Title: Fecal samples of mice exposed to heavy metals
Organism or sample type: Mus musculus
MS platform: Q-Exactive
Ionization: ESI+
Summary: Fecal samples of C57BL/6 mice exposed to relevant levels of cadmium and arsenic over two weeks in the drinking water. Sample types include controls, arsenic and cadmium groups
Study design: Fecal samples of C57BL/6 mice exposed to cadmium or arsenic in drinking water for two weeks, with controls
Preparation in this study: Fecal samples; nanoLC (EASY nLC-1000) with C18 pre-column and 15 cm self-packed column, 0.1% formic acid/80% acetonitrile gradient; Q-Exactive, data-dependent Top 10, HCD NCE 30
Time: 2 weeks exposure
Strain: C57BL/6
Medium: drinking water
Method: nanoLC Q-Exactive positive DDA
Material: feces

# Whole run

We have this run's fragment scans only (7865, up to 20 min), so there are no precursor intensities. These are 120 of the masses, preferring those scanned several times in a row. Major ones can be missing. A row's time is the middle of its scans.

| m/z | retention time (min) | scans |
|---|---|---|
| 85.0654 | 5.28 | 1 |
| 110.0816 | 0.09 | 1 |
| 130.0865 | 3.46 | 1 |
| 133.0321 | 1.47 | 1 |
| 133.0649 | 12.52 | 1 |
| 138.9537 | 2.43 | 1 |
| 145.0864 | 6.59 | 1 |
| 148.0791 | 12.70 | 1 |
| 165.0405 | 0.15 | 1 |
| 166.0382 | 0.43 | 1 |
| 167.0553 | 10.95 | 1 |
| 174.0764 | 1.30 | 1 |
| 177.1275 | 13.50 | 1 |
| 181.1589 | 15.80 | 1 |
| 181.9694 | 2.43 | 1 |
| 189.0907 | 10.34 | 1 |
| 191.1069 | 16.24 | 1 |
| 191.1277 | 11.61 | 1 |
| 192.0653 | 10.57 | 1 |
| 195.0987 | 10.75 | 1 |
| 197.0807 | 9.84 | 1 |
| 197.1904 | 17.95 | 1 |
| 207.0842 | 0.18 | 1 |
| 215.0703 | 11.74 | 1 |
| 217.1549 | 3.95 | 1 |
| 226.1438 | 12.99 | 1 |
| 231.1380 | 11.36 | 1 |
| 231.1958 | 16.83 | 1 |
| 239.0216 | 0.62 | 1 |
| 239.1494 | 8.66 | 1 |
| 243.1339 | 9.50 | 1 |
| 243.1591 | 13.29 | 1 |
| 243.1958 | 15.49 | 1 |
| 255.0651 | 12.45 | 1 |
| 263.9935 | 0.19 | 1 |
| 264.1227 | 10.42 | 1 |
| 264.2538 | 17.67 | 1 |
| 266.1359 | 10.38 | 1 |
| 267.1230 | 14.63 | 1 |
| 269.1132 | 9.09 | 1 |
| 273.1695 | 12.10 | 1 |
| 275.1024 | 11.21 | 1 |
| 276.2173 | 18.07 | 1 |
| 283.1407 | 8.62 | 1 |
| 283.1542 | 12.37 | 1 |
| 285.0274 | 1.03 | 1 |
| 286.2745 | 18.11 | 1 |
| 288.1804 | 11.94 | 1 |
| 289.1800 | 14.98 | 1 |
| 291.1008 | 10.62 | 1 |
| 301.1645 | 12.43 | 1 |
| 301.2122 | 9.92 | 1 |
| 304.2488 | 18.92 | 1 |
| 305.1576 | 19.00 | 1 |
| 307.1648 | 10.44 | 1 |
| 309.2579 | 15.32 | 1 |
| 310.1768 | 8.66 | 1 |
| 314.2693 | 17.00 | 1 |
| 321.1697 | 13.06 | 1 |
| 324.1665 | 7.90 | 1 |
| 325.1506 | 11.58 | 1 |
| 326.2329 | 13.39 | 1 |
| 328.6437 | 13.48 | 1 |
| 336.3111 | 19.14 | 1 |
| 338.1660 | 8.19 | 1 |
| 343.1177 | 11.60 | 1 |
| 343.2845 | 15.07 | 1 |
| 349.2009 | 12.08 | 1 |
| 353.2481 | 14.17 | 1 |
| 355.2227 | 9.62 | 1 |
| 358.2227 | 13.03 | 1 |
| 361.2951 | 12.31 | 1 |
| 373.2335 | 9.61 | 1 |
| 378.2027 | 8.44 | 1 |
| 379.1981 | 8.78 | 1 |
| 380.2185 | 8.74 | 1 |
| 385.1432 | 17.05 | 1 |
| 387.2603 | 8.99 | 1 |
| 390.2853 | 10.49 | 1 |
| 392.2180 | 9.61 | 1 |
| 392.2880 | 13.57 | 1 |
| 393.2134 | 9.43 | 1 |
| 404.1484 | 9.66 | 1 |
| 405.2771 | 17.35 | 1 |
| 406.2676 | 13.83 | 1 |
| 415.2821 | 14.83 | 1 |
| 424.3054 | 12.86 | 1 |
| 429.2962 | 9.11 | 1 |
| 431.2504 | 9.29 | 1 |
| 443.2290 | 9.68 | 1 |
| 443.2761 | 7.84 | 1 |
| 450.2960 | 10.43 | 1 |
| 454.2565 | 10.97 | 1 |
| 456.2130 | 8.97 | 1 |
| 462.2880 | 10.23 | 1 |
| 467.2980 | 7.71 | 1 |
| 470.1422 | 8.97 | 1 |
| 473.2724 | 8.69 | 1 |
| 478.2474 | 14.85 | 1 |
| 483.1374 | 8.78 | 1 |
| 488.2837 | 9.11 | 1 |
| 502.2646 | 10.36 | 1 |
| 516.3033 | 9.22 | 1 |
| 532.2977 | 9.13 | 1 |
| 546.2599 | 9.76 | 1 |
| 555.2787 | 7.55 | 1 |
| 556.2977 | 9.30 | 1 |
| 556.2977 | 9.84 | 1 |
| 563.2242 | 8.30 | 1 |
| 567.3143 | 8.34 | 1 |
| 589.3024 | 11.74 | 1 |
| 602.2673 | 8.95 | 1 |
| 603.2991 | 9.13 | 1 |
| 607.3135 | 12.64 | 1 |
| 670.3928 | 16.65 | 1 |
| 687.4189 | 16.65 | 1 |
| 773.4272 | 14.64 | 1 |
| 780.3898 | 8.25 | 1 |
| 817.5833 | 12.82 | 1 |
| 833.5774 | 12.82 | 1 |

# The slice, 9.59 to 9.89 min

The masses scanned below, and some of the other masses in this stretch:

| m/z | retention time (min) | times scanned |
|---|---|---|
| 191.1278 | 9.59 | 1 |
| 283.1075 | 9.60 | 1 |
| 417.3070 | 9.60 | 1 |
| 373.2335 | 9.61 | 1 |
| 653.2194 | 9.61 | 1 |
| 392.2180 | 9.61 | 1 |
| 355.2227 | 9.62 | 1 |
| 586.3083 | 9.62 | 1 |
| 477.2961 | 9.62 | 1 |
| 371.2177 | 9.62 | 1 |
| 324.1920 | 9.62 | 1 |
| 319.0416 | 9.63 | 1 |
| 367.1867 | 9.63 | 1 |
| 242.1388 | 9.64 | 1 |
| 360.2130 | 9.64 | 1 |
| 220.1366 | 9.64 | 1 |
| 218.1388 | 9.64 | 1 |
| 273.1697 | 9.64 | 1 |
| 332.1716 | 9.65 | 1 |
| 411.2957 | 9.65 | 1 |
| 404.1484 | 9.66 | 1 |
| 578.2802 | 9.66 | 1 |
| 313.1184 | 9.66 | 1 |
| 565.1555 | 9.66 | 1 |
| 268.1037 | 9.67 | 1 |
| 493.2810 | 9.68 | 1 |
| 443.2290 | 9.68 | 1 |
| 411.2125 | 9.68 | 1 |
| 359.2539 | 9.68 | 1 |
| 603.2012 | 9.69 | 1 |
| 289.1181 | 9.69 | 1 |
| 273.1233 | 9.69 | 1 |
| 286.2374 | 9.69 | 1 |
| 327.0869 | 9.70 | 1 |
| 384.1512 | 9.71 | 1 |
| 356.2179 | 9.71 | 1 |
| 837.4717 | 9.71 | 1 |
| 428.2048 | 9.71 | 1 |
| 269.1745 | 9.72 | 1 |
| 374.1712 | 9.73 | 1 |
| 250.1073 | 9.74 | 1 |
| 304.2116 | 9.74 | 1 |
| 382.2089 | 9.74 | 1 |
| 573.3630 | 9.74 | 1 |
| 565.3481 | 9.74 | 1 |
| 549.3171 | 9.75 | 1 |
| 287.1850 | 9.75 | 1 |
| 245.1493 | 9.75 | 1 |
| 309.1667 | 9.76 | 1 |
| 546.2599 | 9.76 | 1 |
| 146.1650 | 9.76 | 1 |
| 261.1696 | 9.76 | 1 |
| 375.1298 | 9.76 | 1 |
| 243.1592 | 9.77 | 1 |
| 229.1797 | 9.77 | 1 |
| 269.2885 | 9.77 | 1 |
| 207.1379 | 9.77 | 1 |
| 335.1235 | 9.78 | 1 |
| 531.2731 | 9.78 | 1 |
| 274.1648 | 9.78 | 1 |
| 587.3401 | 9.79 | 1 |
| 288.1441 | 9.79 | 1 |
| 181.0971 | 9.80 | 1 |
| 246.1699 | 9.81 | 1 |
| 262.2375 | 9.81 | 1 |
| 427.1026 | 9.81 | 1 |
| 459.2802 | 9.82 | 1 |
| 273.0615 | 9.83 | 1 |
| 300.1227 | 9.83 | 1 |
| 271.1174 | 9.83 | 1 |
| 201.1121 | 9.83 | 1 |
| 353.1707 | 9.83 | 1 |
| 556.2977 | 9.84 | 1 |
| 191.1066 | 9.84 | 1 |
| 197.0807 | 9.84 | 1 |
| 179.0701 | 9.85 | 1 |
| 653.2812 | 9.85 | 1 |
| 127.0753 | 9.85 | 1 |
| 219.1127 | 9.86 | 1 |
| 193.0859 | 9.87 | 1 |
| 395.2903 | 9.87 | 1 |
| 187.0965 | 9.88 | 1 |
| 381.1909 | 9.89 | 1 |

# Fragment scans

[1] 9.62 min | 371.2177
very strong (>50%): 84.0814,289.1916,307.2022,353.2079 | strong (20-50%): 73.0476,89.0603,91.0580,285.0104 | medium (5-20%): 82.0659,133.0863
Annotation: Best ion formula, uncertain: C18H31N2O6+. Estimated probability 0.77.
Assigned peaks: 82.0659 C5H8N+; 84.0814 C5H10N+; 89.0603 C4H9O2+; 133.0863 C6H13O3+; 289.1916 C17H25N2O2+; 307.2022 C17H27N2O3+ (loss of CH2O2 + H2O); 353.2079 C18H29N2O5+ (loss of H2O)

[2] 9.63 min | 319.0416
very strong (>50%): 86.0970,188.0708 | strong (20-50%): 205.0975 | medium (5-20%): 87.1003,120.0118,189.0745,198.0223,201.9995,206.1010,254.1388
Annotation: Likely formula C11H14N2O5S2 ([M+H]+, ion C11H15N2O5S2+). Estimated probability 0.76.
Assigned peaks: 86.0970 C5H12N+; 120.0118 C3H6NO2S+ (loss of C8H9NO3S); 198.0223 C8H8NO3S+ (loss of C3H7NO2S); 201.9995 C7H8NO2S2+ (loss of C4H7NO3); 205.0975 C11H13N2O2+ (loss of H2O3S2)

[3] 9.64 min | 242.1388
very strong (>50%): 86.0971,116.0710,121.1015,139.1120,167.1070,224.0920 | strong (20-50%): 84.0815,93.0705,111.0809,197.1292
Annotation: Best ion formula, uncertain: C12H20NO4+. Another ion of the same compound would help confirm this. Estimated probability 0.88.
Assigned peaks: 93.0705 C7H9+ (loss of C5H11NO4); 111.0809 C7H11O+ (loss of C5H9NO3); 121.1015 C9H13+ (loss of C3H7NO4); 139.1120 C9H15O+ (loss of C3H5NO3); 167.1070 C10H15O2+ (loss of C2H5NO2)

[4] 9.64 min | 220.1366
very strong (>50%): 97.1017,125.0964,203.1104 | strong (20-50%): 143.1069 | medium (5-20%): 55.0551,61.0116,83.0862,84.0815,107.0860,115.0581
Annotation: Composition C10H22NO2S+; not identified further. Estimated probability 0.96. Class: Lactones.
Assigned peaks: 55.0551 C4H7+ (loss of C6H15NO2S); 61.0116 C2H5S+ (loss of C8H17NO2); 83.0862 C6H11+ (loss of C4H11NO2S); 84.0815 C5H10N+ (loss of C5H12O2S); 97.1017 C7H13+ (loss of C3H9NO2S); 107.0860 C8H11+; 115.0581 C6H11S+ (loss of C4H11NO2); 125.0964 C8H13O+; 143.1069 C8H15O2+ (loss of C2H7NS); 203.1104 C10H19O2S+ (loss of NH3)

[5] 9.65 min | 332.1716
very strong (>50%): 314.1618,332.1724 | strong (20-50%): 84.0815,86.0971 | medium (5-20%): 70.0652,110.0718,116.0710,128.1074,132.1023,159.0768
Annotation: Losses from the precursor: H2O to 314.1618. Candidate ion formulas, none certain: C15H26NO7+ 0.53; C16H22N5O3+ 0.47. Top candidate: [M+H]+ of C15H25NO7. Under C15H26NO7+: peaks explained: 314.1618 C15H24NO6+, 132.1023 C6H14NO2+, 128.1074 C7H14NO+, 116.0710 C5H10NO2+, 86.0971 C5H12N+, 84.0815 C5H10N+, 70.0652 C4H8N+.

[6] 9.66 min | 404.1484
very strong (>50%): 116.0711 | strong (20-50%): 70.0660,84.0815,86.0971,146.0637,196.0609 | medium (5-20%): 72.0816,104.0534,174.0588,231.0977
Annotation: Likely formula C16H25N3O7S ([M+H]+, ion C16H26N3O7S+). Estimated probability 0.97. Class: Carboxylic acids and derivatives.
Candidates for C16H25N3O7S [M+H]+, with the chance of each: CSCCC(NC(C)=O)C(=O)NC(CC(=O)O)C(=O)N1CCCC1C(=O)O (in silico) 22%; not listed 78%
Assigned peaks: 70.0660 C4H8N+; 72.0816 C4H10N+; 84.0815 C5H10N+; 86.0971 C5H12N+; 104.0534 C4H10NS+; 116.0711 C5H10NO2+; 146.0637 C6H12NOS+; 174.0588 C7H12NO2S+; 196.0609 C9H10NO4+; 231.0977 C9H15N2O5+ (loss of C7H11NO2S)

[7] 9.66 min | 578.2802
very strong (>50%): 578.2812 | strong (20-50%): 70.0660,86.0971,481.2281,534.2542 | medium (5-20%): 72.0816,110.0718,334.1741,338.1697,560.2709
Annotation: Likely formula C25H41N5O9 ([M+Na]+, ion C25H41N5NaO9+). Estimated probability 0.93. Class: Polypeptides.
Assigned peaks: 70.0660 C4H8N+; 72.0816 C4H10N+; 86.0971 C5H12N+; 110.0718 C5H8N3+; 481.2281 C20H34N4NaO8+ (loss of C5H7NO); 534.2542 C23H37N5NaO8+ (loss of C2H4O); 560.2709 C25H39N5NaO8+ (loss of H2O); 578.2812 C25H41N5NaO9+ (precursor)

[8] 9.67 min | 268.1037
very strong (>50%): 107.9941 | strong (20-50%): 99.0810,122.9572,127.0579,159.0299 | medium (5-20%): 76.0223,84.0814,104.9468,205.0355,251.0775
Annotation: Losses from the precursor: NH3 to 251.0775. Candidate ion formulas, none certain: C10H22NO3S2+ 0.43.

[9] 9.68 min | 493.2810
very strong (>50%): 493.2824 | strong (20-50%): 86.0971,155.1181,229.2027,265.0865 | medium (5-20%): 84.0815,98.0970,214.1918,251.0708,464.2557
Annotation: Best ion formula, uncertain: C28H37N4O4+. Estimated probability 0.50.
Candidates for C28H36N4O4 [M+H]+, with the chance of each: O=C1C2c3cc(ccc3OC2c2ccc(O)cc2)C2CC(O)=NCCCN1CCCCNCCCN2 21%; not listed 79%
Assigned peaks: 84.0815 C5H10N+; 86.0971 C5H12N+; 98.0970 C6H12N+; 155.1181 C8H15N2O+; 214.1918 C11H24N3O+; 229.2027 C11H25N4O+; 251.0708 C16H11O3+; 265.0865 C17H13O3+; 464.2557 C27H34N3O4+ (loss of CH3N); 493.2824 C28H37N4O4+ (precursor)

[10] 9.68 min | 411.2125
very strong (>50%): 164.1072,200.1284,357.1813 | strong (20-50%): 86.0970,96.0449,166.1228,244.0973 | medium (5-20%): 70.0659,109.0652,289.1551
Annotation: Likely formula C20H30N2O7 ([M+H]+, ion C20H31N2O7+). Estimated probability 0.92. Class: Carboxylic acids and derivatives.
Assigned peaks: 70.0659 C4H8N+; 86.0970 C5H12N+; 96.0449 C5H6NO+; 109.0652 C7H9O+; 164.1072 C10H14NO+; 166.1228 C10H16NO+; 200.1284 C10H18NO3+; 289.1551 C16H21N2O3+ (loss of C4H10O4); 357.1813 C20H25N2O4+ (loss of 3 H2O)

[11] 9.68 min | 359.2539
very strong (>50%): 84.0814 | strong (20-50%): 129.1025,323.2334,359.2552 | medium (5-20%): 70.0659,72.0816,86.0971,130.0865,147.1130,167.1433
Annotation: Likely formula C18H34N2O5 ([M+H]+, ion C18H35N2O5+). Estimated probability 0.90.
Candidates for C18H34N2O5 [M+H]+, with the chance of each: NCCCCC(NC(=O)CCCCCCCCCCC(=O)O)C(=O)O (in silico) 13%; not listed 87%
Assigned peaks: 70.0659 C4H8N+; 72.0816 C4H10N+; 84.0814 C5H10N+; 86.0971 C5H12N+; 129.1025 C6H13N2O+; 130.0865 C6H12NO2+; 147.1130 C6H15N2O2+; 167.1433 C11H19O+ (loss of C7H16N2O4); 323.2334 C18H31N2O3+ (loss of 2 H2O); 359.2552 C18H35N2O5+ (precursor)

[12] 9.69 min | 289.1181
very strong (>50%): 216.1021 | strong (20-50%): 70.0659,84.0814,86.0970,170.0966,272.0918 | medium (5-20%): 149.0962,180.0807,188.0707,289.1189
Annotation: Likely formula C15H16N2O4 ([M+H]+, ion C15H17N2O4+). Estimated probability 0.96.
Candidates for C15H16N2O4 [M+H]+, with the chance of each: O=C(O)CCC1NC(C(=O)O)Cc2c1[nH]c1ccccc21 38%; not listed 62%
Assigned peaks: 70.0659 C4H8N+; 84.0814 C5H10N+; 86.0970 C5H12N+; 149.0962 C10H13O+ (loss of C5H4N2O3); 170.0966 C12H12N+ (loss of C3H5NO4); 180.0807 C13H10N+ (loss of C2H7NO4); 188.0707 C11H10NO2+ (loss of C4H7NO2); 216.1021 C13H14NO2+ (loss of C2H3NO2); 272.0918 C15H14NO4+ (loss of NH3); 289.1189 C15H17N2O4+ (precursor)

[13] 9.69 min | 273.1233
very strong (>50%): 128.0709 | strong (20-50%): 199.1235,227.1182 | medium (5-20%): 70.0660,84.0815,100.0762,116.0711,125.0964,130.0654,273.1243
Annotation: Likely formula C15H16N2O3 ([M+H]+, ion C15H17N2O3+). Estimated probability 0.81.
Assigned peaks: 70.0660 C4H8N+; 84.0815 C5H10N+ (loss of C10H7NO3); 100.0762 C5H10NO+ (loss of C10H7NO2); 116.0711 C5H10NO2+ (loss of C10H7NO); 125.0964 C8H13O+ (loss of C7H4N2O2); 128.0709 C6H10NO2+ (loss of C9H7NO); 130.0654 C9H8N+ (loss of C6H9NO3); 199.1235 C13H15N2+ (loss of C2H2O3); 227.1182 C14H15N2O+ (loss of CH2O2); 273.1243 C15H17N2O3+ (precursor)

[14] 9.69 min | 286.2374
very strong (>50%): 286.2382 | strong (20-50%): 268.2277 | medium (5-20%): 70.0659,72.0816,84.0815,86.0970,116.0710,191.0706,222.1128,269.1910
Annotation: Likely formula C16H31NO3 ([M+H]+, ion C16H32NO3+). Estimated probability 0.75.
Assigned peaks: 70.0659 C4H8N+; 72.0816 C4H10N+; 84.0815 C5H10N+; 86.0970 C5H12N+; 116.0710 C5H10NO2+ (loss of C11H22O); 268.2277 C16H30NO2+ (loss of H2O); 286.2382 C16H32NO3+ (precursor)

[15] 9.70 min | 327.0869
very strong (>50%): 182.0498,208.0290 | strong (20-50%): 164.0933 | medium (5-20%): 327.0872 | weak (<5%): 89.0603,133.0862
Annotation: Tentatively CSc1nc(NC(=O)NC(C(=O)O)C(C)O)c2[nH]cnc2n1 (C11H14N6O4S, [M+H]+). Estimated probability 0.56.
Candidates for C11H14N6O4S [M+H]+, with the chance of each: CSc1nc(NC(=O)NC(C(=O)O)C(C)O)c2[nH]cnc2n1 56%; not listed 44%
Assigned peaks: 89.0603 C4H9O2+; 208.0290 C7H6N5OS+ (loss of C4H9NO3); 327.0872 C11H15N6O4S+ (precursor)

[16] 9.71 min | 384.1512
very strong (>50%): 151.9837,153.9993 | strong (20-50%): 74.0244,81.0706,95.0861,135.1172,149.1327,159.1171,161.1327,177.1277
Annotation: Fragments with one fitting formula: 161.1327 C12H17+, 159.1171 C12H15+, 149.1327 C11H17+, 135.1172 C10H15+, 95.0861 C7H11+, 81.0706 C6H9+, 74.0244 C2H4NO2+.

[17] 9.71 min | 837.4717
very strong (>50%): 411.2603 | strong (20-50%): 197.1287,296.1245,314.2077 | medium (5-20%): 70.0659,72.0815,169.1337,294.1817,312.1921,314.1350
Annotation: Best ion formula, uncertain: C39H65N8O12+. Estimated probability 0.56.
Assigned peaks: 70.0659 C4H8N+; 72.0815 C4H10N+; 169.1337 C9H17N2O+; 197.1287 C10H17N2O2+; 294.1817 C15H24N3O3+; 296.1245 C13H18N3O5+; 312.1921 C15H26N3O4+; 314.1350 C13H20N3O6+; 314.2077 C15H28N3O4+

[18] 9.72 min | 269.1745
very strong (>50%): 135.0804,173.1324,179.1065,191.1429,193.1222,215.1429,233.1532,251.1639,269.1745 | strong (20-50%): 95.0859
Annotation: Likely formula C15H24O4 ([M+H]+, ion C15H25O4+). Estimated probability 0.89.
Candidates for C15H24O4 [M+H]+, with the chance of each: Deoxydihydro-artemisinin, CC1CCC2C(C)C(O)OC3OC4(C)CCC1C32O4 9%; CC1CCC2C(C)COC3OC4(C)CCC1C32OO4 3%; not listed 88%
Assigned peaks: 95.0859 C7H11+ (loss of C8H14O4); 135.0804 C9H11O+ (loss of C6H14O3); 173.1324 C13H17+; 179.1065 C11H15O2+ (loss of C4H10O2); 191.1429 C13H19O+ (loss of C2H6O3); 193.1222 C12H17O2+ (loss of C3H8O2); 215.1429 C15H19O+ (loss of 3 H2O); 251.1639 C15H23O3+ (loss of H2O); 269.1745 C15H25O4+ (precursor)

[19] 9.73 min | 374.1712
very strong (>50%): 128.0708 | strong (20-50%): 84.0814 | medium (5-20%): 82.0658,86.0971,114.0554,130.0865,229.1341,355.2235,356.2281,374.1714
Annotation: Likely formula C19H23N3O5 ([M+H]+, ion C19H24N3O5+). Estimated probability 0.95. Class: Carboxylic acids and derivatives.
Assigned peaks: 82.0658 C5H8N+; 84.0814 C5H10N+; 86.0971 C5H12N+; 114.0554 C5H8NO2+; 128.0708 C6H10NO2+; 130.0865 C6H12NO2+; 229.1341 C14H17N2O+ (loss of C5H7NO4); 374.1714 C19H24N3O5+ (precursor)

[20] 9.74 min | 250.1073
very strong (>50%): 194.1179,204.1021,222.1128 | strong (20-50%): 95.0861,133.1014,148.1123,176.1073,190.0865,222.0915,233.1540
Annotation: Composition C13H16NO4+; not identified further. Estimated probability 0.96.
Assigned peaks: 95.0861 C7H11+ (loss of C6H5NO4); 133.1014 C10H13+ (loss of C3H3NO4); 148.1123 C10H14N+ (loss of C3H2O4); 176.1073 C11H14NO+ (loss of C2H2O3); 190.0865 C11H12NO2+ (loss of C2H4O2); 194.1179 C11H16NO2+ (loss of C2O2); 204.1021 C12H14NO2+ (loss of CH2O2); 222.1128 C12H16NO3+ (loss of CO)

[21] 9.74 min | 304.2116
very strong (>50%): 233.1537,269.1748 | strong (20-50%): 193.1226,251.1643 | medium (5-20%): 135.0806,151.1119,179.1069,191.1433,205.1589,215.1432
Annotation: Likely formula C15H26O5 ([M+NH4]+, ion C15H30NO5+). Estimated probability 0.97.
Assigned peaks: 135.0806 C9H11O+; 151.1119 C10H15O+; 191.1433 C13H19O+; 193.1226 C12H17O2+; 205.1589 C14H21O+; 215.1432 C15H19O+; 233.1537 C15H21O2+; 251.1643 C15H23O3+ (loss of 2 H2O + NH3); 269.1748 C15H25O4+ (loss of H2O + NH3)

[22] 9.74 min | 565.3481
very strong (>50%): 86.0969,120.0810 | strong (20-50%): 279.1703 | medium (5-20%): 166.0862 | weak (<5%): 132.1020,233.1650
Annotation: Fragments with one fitting formula: 120.0810 C8H10N+, 86.0969 C5H12N+. Possible markers: 120.0810 (phenylalanine immonium), 86.0969 (leucine or isoleucine immonium). Candidate ion formulas, none certain: C30H49N2O8+ 0.35.

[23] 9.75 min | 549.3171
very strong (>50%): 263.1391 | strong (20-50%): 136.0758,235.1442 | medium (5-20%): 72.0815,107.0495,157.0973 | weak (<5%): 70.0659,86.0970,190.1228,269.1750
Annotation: Fragments with one fitting formula: 72.0815 C4H10N+. Candidate ion formulas, none certain: C29H45N2O8+ 0.46.

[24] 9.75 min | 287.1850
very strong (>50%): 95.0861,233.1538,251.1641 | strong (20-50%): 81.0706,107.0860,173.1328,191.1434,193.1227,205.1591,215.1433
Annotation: Elutes with scan 21, and together they fit one molecule, C15H26O5, as [M+NH4]+ there and [M+H]+ here. The ion is then C15H27O5+.
Assigned peaks: 81.0706 C6H9+; 95.0861 C7H11+ (loss of C8H16O5); 107.0860 C8H11+ (loss of C7H16O5); 173.1328 C13H17+; 191.1434 C13H19O+; 193.1227 C12H17O2+; 205.1591 C14H21O+; 215.1433 C15H19O+; 233.1538 C15H21O2+ (loss of 3 H2O); 251.1641 C15H23O3+ (loss of 2 H2O)

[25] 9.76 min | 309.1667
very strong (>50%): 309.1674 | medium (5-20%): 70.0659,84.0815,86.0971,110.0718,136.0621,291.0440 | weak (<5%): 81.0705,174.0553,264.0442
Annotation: Appears at about the same time as scan 21, and together they fit one molecule, C15H26O5, as [M+NH4]+ there and [M+Na]+ here. From this scan alone: Fragments with one fitting formula: 86.0971 C5H12N+, 84.0815 C5H10N+, 81.0705 C6H9+, 70.0659 C4H8N+. Possible markers: 86.0971 (leucine or isoleucine immonium), 84.0815 (lysine or pipecolate immonium), 70.0659 (proline immonium).

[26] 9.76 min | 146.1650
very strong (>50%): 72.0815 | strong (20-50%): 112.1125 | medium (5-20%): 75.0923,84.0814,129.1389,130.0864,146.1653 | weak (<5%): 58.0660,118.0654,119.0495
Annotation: [M+H]+, C7H19N3, N(CCCN)CCCCN, spermidine [level 2]. Belongs to Organonitrogen compounds.
Assigned peaks: 58.0660 C3H8N+ (loss of C4H12N2); 72.0815 C4H10N+ (loss of C3H10N2); 75.0923 C3H11N2+ (loss of C4H9N); 129.1389 C7H17N2+ (loss of NH3); 146.1653 C7H20N3+ (precursor)

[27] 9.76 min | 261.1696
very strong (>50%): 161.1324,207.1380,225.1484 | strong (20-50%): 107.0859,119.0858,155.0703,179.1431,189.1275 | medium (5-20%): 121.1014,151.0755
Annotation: Likely formula C13H24O5 ([M+H]+, ion C13H25O5+). Estimated probability 0.99.
Assigned peaks: 107.0859 C8H11+; 119.0858 C9H11+; 121.1014 C9H13+; 161.1324 C12H17+; 179.1431 C12H19O+; 189.1275 C13H17O+; 207.1380 C13H19O2+ (loss of 3 H2O); 225.1484 C13H21O3+ (loss of 2 H2O)

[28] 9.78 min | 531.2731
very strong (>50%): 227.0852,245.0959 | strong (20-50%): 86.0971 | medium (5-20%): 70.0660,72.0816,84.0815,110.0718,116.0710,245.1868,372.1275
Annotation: Fragments with one fitting formula: 116.0710 C5H10NO2+, 86.0971 C5H12N+, 84.0815 C5H10N+, 72.0816 C4H10N+, 70.0660 C4H8N+. Possible markers: 86.0971 (leucine or isoleucine immonium), 70.0660 (proline immonium).

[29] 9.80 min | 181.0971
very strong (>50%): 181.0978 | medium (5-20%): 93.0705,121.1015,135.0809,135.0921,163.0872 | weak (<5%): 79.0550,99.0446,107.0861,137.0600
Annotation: Composition C9H13N2O2+; not identified further. Estimated probability 0.99.
Assigned peaks: 79.0550 C6H7+ (loss of C3H6N2O2); 93.0705 C7H9+ (loss of C2H4N2O2); 99.0446 C5H7O2+ (loss of C4H6N2); 107.0861 C8H11+ (loss of CH2N2O2); 135.0921 C8H11N2+ (loss of CH2O2); 137.0600 C8H9O2+ (loss of CH4N2); 163.0872 C9H11N2O+ (loss of H2O); 181.0978 C9H13N2O2+ (precursor)

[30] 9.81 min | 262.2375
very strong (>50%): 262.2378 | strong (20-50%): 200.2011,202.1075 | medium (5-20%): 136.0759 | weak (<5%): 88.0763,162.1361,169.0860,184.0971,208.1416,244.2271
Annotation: Composition C14H32NO3+; not identified further. This scan alone may not settle the call.

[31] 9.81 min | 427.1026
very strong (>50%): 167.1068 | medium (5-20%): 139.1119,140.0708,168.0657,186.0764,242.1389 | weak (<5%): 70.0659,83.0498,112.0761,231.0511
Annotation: Candidate ion formulas, none certain: C14H23N2O11S+ 0.44.

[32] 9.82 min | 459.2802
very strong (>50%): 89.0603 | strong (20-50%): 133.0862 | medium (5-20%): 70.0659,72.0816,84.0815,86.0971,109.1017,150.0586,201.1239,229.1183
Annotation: Best ion formula, uncertain: C21H39N4O7+. This scan alone may not settle the call. Estimated probability 0.79.
Assigned peaks: 70.0659 C4H8N+; 72.0816 C4H10N+; 84.0815 C5H10N+; 86.0971 C5H12N+; 89.0603 C4H9O2+; 109.1017 C8H13+; 133.0862 C6H13O3+; 201.1239 C9H17N2O3+; 229.1183 C10H17N2O4+

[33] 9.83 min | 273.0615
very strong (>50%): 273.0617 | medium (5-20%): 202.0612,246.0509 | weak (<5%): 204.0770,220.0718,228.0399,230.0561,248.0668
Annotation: Losses from the precursor: HCN to 246.0509, HNCO to 230.0561.

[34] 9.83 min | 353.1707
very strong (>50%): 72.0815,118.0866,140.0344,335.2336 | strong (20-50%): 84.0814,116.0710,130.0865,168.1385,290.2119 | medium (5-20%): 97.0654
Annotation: Likely formula C17H24N2O6 ([M+H]+, ion C17H25N2O6+). Estimated probability 0.78. Class: Carboxylic acids and derivatives.
Candidates for C17H24N2O6 [M+H]+, with the chance of each: CC(C)C(C(=O)O)N(C(=O)CCCCCO)C(=O)c1cccnc1O (in silico) 13%; not listed 87%
Assigned peaks: 72.0815 C4H10N+; 84.0814 C5H10N+; 97.0654 C6H9O+; 116.0710 C5H10NO2+; 118.0866 C5H12NO2+; 130.0865 C6H12NO2+; 140.0344 C6H6NO3+; 168.1385 C10H18NO+ (loss of C7H7NO5)

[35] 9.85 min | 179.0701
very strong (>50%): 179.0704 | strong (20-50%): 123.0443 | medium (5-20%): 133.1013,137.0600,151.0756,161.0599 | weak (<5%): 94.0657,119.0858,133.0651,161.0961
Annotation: Likely formula C10H10O3 ([M+H]+, ion C10H11O3+). Estimated probability 0.76.
Assigned peaks: 123.0443 C7H7O2+ (loss of C3H4O); 133.0651 C9H9O+ (loss of CH2O2); 137.0600 C8H9O2+ (loss of C2H2O); 151.0756 C9H11O2+ (loss of CO); 161.0599 C10H9O2+ (loss of H2O); 179.0704 C10H11O3+ (precursor)

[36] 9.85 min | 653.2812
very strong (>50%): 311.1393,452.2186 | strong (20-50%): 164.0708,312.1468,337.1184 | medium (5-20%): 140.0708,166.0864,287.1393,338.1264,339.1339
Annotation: Unknown.

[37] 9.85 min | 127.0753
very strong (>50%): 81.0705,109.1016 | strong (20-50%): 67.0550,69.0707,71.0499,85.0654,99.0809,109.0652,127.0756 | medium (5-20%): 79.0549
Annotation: Likely formula C7H10O2 ([M+H]+, ion C7H11O2+). Estimated probability 0.87.
Assigned peaks: 67.0550 C5H7+ (loss of C2H4O2); 69.0707 C5H9+ (loss of C2H2O2); 71.0499 C4H7O+ (loss of C3H4O); 79.0549 C6H7+ (loss of CH4O2); 81.0705 C6H9+ (loss of CH2O2); 85.0654 C5H9O+ (loss of C2H2O); 99.0809 C6H11O+ (loss of CO); 109.0652 C7H9O+ (loss of H2O); 127.0756 C7H11O2+ (precursor)

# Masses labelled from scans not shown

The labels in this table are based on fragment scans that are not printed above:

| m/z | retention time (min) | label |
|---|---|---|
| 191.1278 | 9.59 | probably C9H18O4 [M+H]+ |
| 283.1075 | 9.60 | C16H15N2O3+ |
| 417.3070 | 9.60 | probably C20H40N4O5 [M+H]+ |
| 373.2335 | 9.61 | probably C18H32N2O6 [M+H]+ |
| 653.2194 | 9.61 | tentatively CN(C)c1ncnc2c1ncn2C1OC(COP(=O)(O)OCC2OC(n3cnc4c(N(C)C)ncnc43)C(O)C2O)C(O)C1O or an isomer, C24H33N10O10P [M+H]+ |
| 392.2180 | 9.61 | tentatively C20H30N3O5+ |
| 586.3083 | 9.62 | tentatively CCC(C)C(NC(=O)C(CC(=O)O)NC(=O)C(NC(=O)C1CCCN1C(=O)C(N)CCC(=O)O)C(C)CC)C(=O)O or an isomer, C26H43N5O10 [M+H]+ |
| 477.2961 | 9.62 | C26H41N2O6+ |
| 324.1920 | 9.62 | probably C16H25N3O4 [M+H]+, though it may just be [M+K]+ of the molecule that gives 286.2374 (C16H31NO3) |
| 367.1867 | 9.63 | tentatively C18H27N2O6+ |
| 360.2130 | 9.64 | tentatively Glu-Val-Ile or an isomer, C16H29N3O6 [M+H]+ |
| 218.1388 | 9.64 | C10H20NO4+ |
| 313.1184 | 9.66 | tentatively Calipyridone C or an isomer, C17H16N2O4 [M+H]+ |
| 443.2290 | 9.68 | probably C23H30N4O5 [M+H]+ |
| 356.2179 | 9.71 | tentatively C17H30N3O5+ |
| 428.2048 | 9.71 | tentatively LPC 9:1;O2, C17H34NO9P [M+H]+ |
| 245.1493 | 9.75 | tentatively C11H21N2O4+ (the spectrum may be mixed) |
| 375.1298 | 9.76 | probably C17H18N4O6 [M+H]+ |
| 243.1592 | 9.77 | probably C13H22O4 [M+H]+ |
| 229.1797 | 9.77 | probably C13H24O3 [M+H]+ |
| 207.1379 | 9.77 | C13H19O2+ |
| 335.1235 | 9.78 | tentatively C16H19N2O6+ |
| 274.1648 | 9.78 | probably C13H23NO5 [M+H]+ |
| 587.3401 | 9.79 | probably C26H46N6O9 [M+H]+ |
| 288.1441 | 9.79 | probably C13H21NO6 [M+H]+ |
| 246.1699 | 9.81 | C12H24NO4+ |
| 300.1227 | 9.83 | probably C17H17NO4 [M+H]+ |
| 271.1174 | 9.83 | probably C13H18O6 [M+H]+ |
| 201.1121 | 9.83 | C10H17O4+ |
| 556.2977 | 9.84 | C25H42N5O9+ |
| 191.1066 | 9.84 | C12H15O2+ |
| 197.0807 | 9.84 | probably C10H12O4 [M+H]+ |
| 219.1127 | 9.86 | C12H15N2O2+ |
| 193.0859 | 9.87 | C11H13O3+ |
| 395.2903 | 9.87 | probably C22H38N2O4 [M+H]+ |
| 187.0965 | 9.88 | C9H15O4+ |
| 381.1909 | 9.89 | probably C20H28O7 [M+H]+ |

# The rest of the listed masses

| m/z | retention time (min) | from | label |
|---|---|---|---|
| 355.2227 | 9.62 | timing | probably [M+H-H2O]+ of the molecule that gives 373.2335 (C18H32N2O6) |
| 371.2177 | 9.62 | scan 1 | tentatively C18H31N2O6+ |
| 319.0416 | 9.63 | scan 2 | probably C11H14N2O5S2 [M+H]+ |
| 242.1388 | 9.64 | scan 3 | tentatively C12H20NO4+ |
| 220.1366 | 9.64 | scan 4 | C10H22NO2S+ |
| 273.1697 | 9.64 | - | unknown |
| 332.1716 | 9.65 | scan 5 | unknown |
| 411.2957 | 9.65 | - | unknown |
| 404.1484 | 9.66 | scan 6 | probably C16H25N3O7S [M+H]+ |
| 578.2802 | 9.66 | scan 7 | probably C25H41N5O9 [M+Na]+ |
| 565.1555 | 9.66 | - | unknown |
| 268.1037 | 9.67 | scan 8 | unknown |
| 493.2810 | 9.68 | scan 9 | tentatively C28H37N4O4+ |
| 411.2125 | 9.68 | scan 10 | probably C20H30N2O7 [M+H]+ |
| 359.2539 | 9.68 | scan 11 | probably C18H34N2O5 [M+H]+ |
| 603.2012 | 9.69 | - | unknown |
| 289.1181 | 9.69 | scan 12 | probably C15H16N2O4 [M+H]+ |
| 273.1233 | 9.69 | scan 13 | probably C15H16N2O3 [M+H]+ |
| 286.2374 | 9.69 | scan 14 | probably C16H31NO3 [M+H]+ |
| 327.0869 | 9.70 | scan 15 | tentatively CSc1nc(NC(=O)NC(C(=O)O)C(C)O)c2[nH]cnc2n1, C11H14N6O4S [M+H]+ |
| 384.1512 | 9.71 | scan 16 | unknown |
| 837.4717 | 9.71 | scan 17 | tentatively C39H65N8O12+ |
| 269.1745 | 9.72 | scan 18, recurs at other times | probably C15H24O4 [M+H]+ (perhaps background, or a peak's tail) |
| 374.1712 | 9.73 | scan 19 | probably C19H23N3O5 [M+H]+ |
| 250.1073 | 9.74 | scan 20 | C13H16NO4+ |
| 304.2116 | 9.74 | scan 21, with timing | probably [M+NH4]+ of the molecule that gives 287.1850 (C15H26O5) |
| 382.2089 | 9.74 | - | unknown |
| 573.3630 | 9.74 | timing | probably [2M+H]+ of the molecule that gives 287.1850 (C15H26O5) |
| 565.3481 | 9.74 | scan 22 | unknown |
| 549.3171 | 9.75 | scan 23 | unknown |
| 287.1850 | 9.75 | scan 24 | probably C15H26O5 [M+H]+ |
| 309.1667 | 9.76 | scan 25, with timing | probably [M+Na]+ of the molecule that gives 287.1850 (C15H26O5) |
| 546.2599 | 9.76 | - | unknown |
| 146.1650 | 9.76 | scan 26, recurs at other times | putatively spermidine, C7H19N3 [M+H]+ (perhaps background, or a peak's tail) |
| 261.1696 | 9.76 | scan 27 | probably C13H24O5 [M+H]+ |
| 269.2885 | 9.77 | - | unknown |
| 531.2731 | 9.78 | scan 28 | unknown |
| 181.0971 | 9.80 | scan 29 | C9H13N2O2+ |
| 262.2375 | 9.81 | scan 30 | probably C14H32NO3+ |
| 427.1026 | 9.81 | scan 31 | unknown |
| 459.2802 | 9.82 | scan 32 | tentatively C21H39N4O7+ |
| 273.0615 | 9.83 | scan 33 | unknown |
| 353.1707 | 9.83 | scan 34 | probably C17H24N2O6 [M+H]+ |
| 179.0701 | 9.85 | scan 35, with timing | probably [M+H-H2O]+ of the molecule that gives 197.0807 (C10H12O4) |
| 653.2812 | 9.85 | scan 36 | unknown |
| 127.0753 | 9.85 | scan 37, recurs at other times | probably C7H10O2 [M+H]+ (perhaps background, or a peak's tail) |

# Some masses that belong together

- At 9.61 min, 2 masses probably come from one molecule, C18H32N2O6: 373.2335 [M+H]+ and 355.2227 [M+H-H2O]+.
- At 9.75 min, 4 masses probably come from one molecule, C15H26O5: 287.1850 [M+H]+, 309.1667 [M+Na]+, 304.2116 [M+NH4]+ and 573.3630 [2M+H]+.
- At 9.84 min, 2 masses probably come from one molecule, C10H12O4: 197.0807 [M+H]+ and 179.0701 [M+H-H2O]+.